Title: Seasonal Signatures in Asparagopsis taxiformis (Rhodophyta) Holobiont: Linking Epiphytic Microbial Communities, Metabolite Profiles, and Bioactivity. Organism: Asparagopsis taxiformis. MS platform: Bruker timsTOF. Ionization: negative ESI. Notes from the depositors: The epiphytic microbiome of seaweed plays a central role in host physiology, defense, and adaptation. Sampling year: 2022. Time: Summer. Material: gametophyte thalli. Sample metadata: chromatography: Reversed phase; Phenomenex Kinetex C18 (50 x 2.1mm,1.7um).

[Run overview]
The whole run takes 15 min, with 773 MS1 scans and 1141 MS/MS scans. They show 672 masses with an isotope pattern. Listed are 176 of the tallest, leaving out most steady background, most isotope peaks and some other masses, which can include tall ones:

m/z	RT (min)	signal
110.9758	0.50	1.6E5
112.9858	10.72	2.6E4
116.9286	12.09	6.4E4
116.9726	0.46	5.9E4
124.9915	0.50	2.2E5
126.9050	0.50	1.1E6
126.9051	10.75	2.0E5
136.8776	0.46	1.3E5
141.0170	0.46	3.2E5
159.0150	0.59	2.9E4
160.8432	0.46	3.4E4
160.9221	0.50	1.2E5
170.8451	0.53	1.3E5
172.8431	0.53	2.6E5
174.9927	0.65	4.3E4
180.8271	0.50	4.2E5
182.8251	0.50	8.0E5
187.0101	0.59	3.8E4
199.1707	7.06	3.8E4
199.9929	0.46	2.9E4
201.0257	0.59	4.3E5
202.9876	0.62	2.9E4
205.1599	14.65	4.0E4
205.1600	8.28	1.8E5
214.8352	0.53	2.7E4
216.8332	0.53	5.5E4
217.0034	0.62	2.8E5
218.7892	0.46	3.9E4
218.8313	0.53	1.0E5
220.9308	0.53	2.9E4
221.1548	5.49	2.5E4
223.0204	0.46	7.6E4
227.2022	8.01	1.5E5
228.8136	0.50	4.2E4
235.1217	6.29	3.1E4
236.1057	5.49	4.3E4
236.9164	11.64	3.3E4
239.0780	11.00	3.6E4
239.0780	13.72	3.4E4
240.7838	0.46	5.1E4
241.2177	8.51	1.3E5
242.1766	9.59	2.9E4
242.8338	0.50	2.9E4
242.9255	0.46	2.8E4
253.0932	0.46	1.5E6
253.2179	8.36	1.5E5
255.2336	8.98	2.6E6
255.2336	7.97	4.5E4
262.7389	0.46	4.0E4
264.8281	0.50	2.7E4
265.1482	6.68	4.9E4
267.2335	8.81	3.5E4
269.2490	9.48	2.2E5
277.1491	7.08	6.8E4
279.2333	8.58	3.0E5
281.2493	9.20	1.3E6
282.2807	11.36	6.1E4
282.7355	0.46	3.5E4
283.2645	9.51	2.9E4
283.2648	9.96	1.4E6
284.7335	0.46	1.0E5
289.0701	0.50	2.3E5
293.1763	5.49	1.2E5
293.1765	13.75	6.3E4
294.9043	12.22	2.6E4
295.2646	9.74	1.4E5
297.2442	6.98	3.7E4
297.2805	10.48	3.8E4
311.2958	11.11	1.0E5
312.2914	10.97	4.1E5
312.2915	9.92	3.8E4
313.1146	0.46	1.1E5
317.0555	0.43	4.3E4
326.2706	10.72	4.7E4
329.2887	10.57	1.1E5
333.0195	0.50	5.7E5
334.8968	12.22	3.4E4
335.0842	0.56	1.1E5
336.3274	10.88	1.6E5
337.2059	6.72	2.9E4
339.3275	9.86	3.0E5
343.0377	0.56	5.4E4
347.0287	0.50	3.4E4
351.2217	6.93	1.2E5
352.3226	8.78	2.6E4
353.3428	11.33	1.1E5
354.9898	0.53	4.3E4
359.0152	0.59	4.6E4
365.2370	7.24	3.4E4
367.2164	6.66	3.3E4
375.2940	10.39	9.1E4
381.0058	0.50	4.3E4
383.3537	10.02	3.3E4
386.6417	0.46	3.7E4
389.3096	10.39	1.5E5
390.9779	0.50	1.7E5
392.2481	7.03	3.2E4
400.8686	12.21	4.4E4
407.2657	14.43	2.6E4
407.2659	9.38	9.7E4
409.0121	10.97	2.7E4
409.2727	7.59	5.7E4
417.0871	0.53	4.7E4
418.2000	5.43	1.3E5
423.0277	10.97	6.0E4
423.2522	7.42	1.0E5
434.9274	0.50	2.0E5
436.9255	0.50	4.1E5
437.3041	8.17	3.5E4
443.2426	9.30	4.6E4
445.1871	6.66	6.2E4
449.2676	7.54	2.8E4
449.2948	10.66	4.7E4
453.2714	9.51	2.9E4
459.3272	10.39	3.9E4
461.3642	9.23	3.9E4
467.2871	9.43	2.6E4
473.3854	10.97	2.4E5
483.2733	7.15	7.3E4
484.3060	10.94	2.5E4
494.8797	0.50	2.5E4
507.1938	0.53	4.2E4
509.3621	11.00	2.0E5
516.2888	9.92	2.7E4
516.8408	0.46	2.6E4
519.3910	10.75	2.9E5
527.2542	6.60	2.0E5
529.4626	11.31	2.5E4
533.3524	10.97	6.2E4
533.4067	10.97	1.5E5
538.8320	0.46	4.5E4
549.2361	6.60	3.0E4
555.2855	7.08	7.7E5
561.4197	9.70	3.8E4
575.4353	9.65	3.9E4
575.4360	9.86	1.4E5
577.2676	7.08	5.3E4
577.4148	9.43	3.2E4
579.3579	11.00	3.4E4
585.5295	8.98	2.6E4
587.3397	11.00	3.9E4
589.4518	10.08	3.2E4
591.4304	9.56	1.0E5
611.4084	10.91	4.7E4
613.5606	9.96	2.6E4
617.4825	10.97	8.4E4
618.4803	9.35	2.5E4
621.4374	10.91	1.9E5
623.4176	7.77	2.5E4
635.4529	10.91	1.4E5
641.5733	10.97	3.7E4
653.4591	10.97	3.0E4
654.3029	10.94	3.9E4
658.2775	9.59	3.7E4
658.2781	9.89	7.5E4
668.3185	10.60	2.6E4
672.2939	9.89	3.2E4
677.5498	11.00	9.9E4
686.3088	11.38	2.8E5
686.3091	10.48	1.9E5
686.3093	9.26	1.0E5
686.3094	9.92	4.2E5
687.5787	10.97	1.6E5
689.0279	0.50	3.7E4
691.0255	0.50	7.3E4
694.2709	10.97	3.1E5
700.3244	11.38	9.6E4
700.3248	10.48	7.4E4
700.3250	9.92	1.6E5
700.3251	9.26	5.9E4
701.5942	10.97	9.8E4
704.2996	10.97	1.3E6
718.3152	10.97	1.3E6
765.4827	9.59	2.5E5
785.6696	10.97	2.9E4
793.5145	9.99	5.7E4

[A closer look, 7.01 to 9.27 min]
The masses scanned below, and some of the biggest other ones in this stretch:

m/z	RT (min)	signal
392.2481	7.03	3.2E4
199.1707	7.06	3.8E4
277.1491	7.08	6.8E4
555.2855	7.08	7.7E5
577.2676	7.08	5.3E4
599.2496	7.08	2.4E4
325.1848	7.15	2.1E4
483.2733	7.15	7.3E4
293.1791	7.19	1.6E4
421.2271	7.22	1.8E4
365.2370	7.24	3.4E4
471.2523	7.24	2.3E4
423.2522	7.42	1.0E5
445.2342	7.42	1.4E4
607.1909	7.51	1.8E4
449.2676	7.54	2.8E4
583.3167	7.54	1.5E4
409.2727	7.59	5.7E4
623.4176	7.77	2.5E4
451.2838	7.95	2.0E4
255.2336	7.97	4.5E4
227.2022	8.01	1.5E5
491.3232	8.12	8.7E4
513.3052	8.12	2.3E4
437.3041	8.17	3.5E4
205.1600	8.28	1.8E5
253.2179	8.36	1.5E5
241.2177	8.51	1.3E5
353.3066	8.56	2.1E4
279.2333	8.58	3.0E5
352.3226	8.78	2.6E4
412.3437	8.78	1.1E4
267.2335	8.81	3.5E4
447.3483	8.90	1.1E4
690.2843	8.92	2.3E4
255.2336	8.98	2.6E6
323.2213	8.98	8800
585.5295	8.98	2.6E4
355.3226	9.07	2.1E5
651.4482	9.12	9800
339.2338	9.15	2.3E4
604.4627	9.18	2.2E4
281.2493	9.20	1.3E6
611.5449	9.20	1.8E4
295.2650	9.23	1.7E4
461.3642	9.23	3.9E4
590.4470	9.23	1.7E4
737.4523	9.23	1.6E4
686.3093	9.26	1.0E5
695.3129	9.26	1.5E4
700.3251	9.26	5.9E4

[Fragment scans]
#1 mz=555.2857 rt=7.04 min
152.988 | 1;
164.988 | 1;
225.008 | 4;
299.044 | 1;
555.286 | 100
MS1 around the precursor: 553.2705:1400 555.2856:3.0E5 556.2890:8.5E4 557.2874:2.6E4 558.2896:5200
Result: Tentatively the lipid SQMG 16:0 (C25H48O11S, [M-H]-). (p = 0.69)

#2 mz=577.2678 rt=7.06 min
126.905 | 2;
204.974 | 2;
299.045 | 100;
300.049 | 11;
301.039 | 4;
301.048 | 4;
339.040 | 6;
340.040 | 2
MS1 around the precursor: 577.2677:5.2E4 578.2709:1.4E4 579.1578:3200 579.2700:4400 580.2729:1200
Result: Comes out with scan 1, and the two masses fit one molecule, C25H48O11S, as [M-H]- there and [M+Na-2H]- here. Tentatively the lipid SQMG 16:0 (C25H48O11S, [M+Na-2H]-). Another ion of the same compound would help confirm this. (p = 0.67)

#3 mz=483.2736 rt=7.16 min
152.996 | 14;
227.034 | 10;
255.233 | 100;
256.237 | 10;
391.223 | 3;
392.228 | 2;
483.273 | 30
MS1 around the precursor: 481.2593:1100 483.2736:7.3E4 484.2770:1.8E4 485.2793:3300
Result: Fragments: 255.233 C16H31O2-, 152.996 C3H6O5P-. Lipid: LPG 16:0 (C22H45O9P, [M-H]-). Branching and the place of the chain on the backbone are not determined.

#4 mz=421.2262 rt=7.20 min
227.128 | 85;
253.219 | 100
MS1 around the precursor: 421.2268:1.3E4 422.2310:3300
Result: Tentative composition C20H37O7S-. This scan alone may not settle the call.

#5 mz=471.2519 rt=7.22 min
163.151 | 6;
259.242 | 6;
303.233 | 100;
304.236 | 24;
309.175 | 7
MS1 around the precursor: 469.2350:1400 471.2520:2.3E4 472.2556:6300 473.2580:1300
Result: Tentative composition C25H40ClO6-. Another ion of the same compound would help confirm this. (p = 0.62)

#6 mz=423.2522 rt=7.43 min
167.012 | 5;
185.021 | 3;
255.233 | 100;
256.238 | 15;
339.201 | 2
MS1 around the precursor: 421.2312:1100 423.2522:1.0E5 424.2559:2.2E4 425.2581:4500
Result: Tentatively CCCCCCCCCCCCCCCC(=O)OCC(O)COP(=O)(O)OC or a related isomer (C20H41O7P, [M-H]-). (p = 0.55) Likely class: Glycerophospholipids.

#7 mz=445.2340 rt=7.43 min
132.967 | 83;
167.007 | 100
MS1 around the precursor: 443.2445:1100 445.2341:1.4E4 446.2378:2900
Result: Appears at about the same time as scan 6, and the two masses fit one molecule, C20H41O7P, as [M-H]- there and [M+Na-2H]- here. That would make the ion C20H39NaO7P-.

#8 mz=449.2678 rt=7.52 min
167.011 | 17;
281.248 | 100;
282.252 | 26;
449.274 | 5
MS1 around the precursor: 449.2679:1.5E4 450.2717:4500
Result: Assigned product ions: 281.248 C18H33O2-, 167.011 C4H8O5P-. Tentatively CCCCCCCCC=CCCCCCCCC(=O)OCC(O)COP(=O)(O)OC or a related isomer (C22H43O7P, [M-H]-). (p = 0.51).
Chance of each structure for C22H43O7P [M-H]-:
  CCCCCCCCC=CCCCCCCCC(=O)OCC(O)COP(=O)(O)OC: 39%
  CCCCCCCCC=CCCCCCCCC(=O)OC(CO)COP(=O)(O)OC: 28%
  (2-methoxy-3-phosphonooxypropyl) (Z)-octadec-9-enoate, CCCCCCCCC=CCCCCCCCC(=O)OCC(COP(=O)(O)O)OC: 16%
  other: 17%

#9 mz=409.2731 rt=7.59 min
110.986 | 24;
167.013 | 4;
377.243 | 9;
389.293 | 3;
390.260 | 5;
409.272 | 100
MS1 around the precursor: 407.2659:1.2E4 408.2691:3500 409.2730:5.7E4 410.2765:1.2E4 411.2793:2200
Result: Tentative composition C20H42O6P-. This scan alone may not settle the call. (p = 0.87).
Chance of each structure for C20H43O6P [M-H]-:
  mlpa(O-16:0), CCCCCCCCCCCCCCCCOCC(O)COP(=O)(O)OC: 22%
  2,3-dioctoxypropyl methyl hydrogen phosphate, CCCCCCCCOCC(COP(=O)(O)OC)OCCCCCCCC: 5%
  other: 73%

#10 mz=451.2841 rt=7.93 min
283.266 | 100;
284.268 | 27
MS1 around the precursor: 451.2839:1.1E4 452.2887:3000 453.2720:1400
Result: C22H44O7P-; most likely C22H45O7P as [M-H]-. No structure assigned.

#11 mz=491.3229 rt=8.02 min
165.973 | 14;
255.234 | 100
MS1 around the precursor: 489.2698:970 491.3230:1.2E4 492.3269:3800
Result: C25H47O9-; most likely C25H48O9 as [M-H]-. No structure assigned. This scan alone may not settle the call. (p = 0.74)

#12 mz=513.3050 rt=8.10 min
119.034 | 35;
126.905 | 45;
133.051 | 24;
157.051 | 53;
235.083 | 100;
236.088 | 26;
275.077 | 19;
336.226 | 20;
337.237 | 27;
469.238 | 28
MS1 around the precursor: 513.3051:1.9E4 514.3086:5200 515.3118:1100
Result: Appears at about the same time as scan 11, and together they fit one molecule, C25H48O9, as [M-H]- there and [M+Na-2H]- here. Tentatively the lipid MGMG 16:0 (C25H48O9, [M+Na-2H]-). Another ion of the same compound would help confirm this. (p = 0.52)

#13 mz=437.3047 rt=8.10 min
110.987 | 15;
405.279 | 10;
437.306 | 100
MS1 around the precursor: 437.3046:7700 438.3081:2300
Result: Mass differences fit CH4O to 405.279. Tentative composition C22H46O6P-. This scan alone may not settle the call.

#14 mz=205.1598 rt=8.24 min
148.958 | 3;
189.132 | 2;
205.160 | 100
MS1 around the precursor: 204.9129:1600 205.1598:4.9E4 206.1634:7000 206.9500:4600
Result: Composition C14H21O-; not identified further. This scan alone may not settle the call.

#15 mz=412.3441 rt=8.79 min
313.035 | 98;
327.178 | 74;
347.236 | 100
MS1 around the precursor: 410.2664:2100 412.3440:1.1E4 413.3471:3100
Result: Composition C24H46NO4-; not identified further. Another ion of the same compound would help confirm this. Much of the strong signal is not assigned to this ion.

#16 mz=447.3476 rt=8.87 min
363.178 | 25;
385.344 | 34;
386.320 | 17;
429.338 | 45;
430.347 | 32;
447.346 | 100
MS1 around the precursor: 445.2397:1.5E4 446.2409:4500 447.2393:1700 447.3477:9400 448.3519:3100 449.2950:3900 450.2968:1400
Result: Composition C28H47O4-; not identified further. (p = 0.99)

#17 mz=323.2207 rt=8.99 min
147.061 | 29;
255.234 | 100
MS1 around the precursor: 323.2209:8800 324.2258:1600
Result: Composition C17H32NaO4-; not identified further. Another ion of the same compound would help confirm this. (p = 0.94)

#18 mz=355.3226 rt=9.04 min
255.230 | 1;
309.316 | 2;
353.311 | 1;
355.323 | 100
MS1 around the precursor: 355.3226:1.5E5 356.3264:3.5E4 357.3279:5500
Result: Composition C22H43O3-; not identified further. This scan alone may not settle the call.

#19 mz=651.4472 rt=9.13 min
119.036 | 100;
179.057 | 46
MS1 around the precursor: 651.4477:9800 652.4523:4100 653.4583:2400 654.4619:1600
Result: Tentative composition C37H63O9-. This scan alone may not settle the call. (p = 0.74)

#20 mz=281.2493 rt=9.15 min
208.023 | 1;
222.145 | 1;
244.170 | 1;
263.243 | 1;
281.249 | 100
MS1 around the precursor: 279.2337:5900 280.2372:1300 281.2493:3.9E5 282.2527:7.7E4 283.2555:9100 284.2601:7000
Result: Composition C18H33O2-; not identified further.

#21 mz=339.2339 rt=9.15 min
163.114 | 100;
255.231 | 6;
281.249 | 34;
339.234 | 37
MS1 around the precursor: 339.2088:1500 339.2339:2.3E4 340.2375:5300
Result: C23H31O2-; most likely C23H32O2 as [M-H]-. No structure assigned. This scan alone may not settle the call. (p = 0.87).
Chance of each structure for C23H32O2 [M-H]-:
  2,2`-Methylenebis(6-tert-butyl-p-cresol), Cc1cc(Cc2cc(C)cc(C(C)(C)C)c2O)c(O)c(C(C)(C)C)c1: 39%
  2-[(2-hydroxy-5-pentylphenyl)methyl]-4-pentylphenol, CCCCCc1ccc(O)c(Cc2cc(CCCCC)ccc2O)c1: 5%
  CCCCc1cc(C)cc(Cc2cc(C)cc(CCCC)c2O)c1O: 5%
  Cc1cc(Cc2cc(C)cc(C(C)(C)C)c2O)c(O)c(CC(C)C)c1: 4%
  other: 47%

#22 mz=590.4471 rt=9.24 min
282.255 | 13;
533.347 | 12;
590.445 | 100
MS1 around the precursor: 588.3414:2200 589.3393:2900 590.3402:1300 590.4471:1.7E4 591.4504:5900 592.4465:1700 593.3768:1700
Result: Composition C32H64NO6S-; not identified further. This scan alone may not settle the call.

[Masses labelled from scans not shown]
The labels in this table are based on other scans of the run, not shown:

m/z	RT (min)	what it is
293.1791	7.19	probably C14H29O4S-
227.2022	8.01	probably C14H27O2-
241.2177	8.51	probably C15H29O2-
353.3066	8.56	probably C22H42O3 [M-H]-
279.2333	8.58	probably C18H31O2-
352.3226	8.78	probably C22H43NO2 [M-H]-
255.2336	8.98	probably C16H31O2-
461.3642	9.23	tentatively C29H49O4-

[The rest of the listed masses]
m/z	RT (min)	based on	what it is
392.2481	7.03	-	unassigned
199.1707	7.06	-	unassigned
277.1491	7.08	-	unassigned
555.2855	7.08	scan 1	tentatively SQMG 16:0, C25H48O11S [M-H]-
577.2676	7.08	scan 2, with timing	probably [M+Na-2H]- of the molecule that gives 555.2855 (tentatively SQMG 16:0)
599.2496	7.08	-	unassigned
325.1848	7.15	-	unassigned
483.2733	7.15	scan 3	LPG 16:0, C22H45O9P [M-H]-
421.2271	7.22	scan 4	tentatively C20H37O7S-
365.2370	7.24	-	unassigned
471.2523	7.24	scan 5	tentatively C25H40ClO6-
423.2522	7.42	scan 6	tentatively CCCCCCCCCCCCCCCC(=O)OCC(O)COP(=O)(O)OC or an isomer, C20H41O7P [M-H]-
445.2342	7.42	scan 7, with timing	probably [M+Na-2H]- of the molecule that gives 423.2522 (tentatively CCCCCCCCCCCCCCCC(=O)OCC(O)COP(=O)(O)OC or an isomer)
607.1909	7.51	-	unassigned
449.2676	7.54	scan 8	tentatively CCCCCCCCC=CCCCCCCCC(=O)OCC(O)COP(=O)(O)OC or an isomer, C22H43O7P [M-H]-
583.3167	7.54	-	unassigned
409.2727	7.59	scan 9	tentatively C20H42O6P-
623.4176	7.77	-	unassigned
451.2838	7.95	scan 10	probably C22H45O7P [M-H]-
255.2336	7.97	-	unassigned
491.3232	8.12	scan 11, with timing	probably [M-H]- of the molecule that gives 513.3052 (tentatively MGMG 16:0)
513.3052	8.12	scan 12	tentatively MGMG 16:0, C25H48O9 [M+Na-2H]-
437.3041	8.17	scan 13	tentatively C22H46O6P-
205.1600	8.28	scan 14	probably C14H21O-
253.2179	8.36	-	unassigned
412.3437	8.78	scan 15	probably C24H46NO4- (the spectrum may be mixed)
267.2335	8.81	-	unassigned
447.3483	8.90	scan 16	C28H47O4-
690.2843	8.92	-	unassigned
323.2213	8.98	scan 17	probably C17H32NaO4-
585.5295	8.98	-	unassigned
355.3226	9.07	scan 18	probably C22H43O3-
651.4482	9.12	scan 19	tentatively C37H63O9-
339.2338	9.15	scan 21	probably C23H32O2 [M-H]-
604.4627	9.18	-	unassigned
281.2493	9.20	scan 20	probably C18H33O2-
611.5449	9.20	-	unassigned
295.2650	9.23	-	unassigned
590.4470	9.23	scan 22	probably C32H64NO6S-
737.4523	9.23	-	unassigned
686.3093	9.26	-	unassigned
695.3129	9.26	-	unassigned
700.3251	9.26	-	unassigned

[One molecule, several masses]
- At 7.08 min, 2 masses probably come from one molecule, tentatively SQMG 16:0 (C25H48O11S): 555.2855 [M-H]- and 577.2676 [M+Na-2H]-.
- At 7.42 min, 2 masses probably come from one molecule, tentatively CCCCCCCCCCCCCCCC(=O)OCC(O)COP(=O)(O)OC or an isomer (C20H41O7P): 423.2522 [M-H]- and 445.2342 [M+Na-2H]-.
- At 8.12 min, 2 masses probably come from one molecule, tentatively MGMG 16:0 (C25H48O9): 513.3052 [M+Na-2H]- and 491.3232 [M-H]-.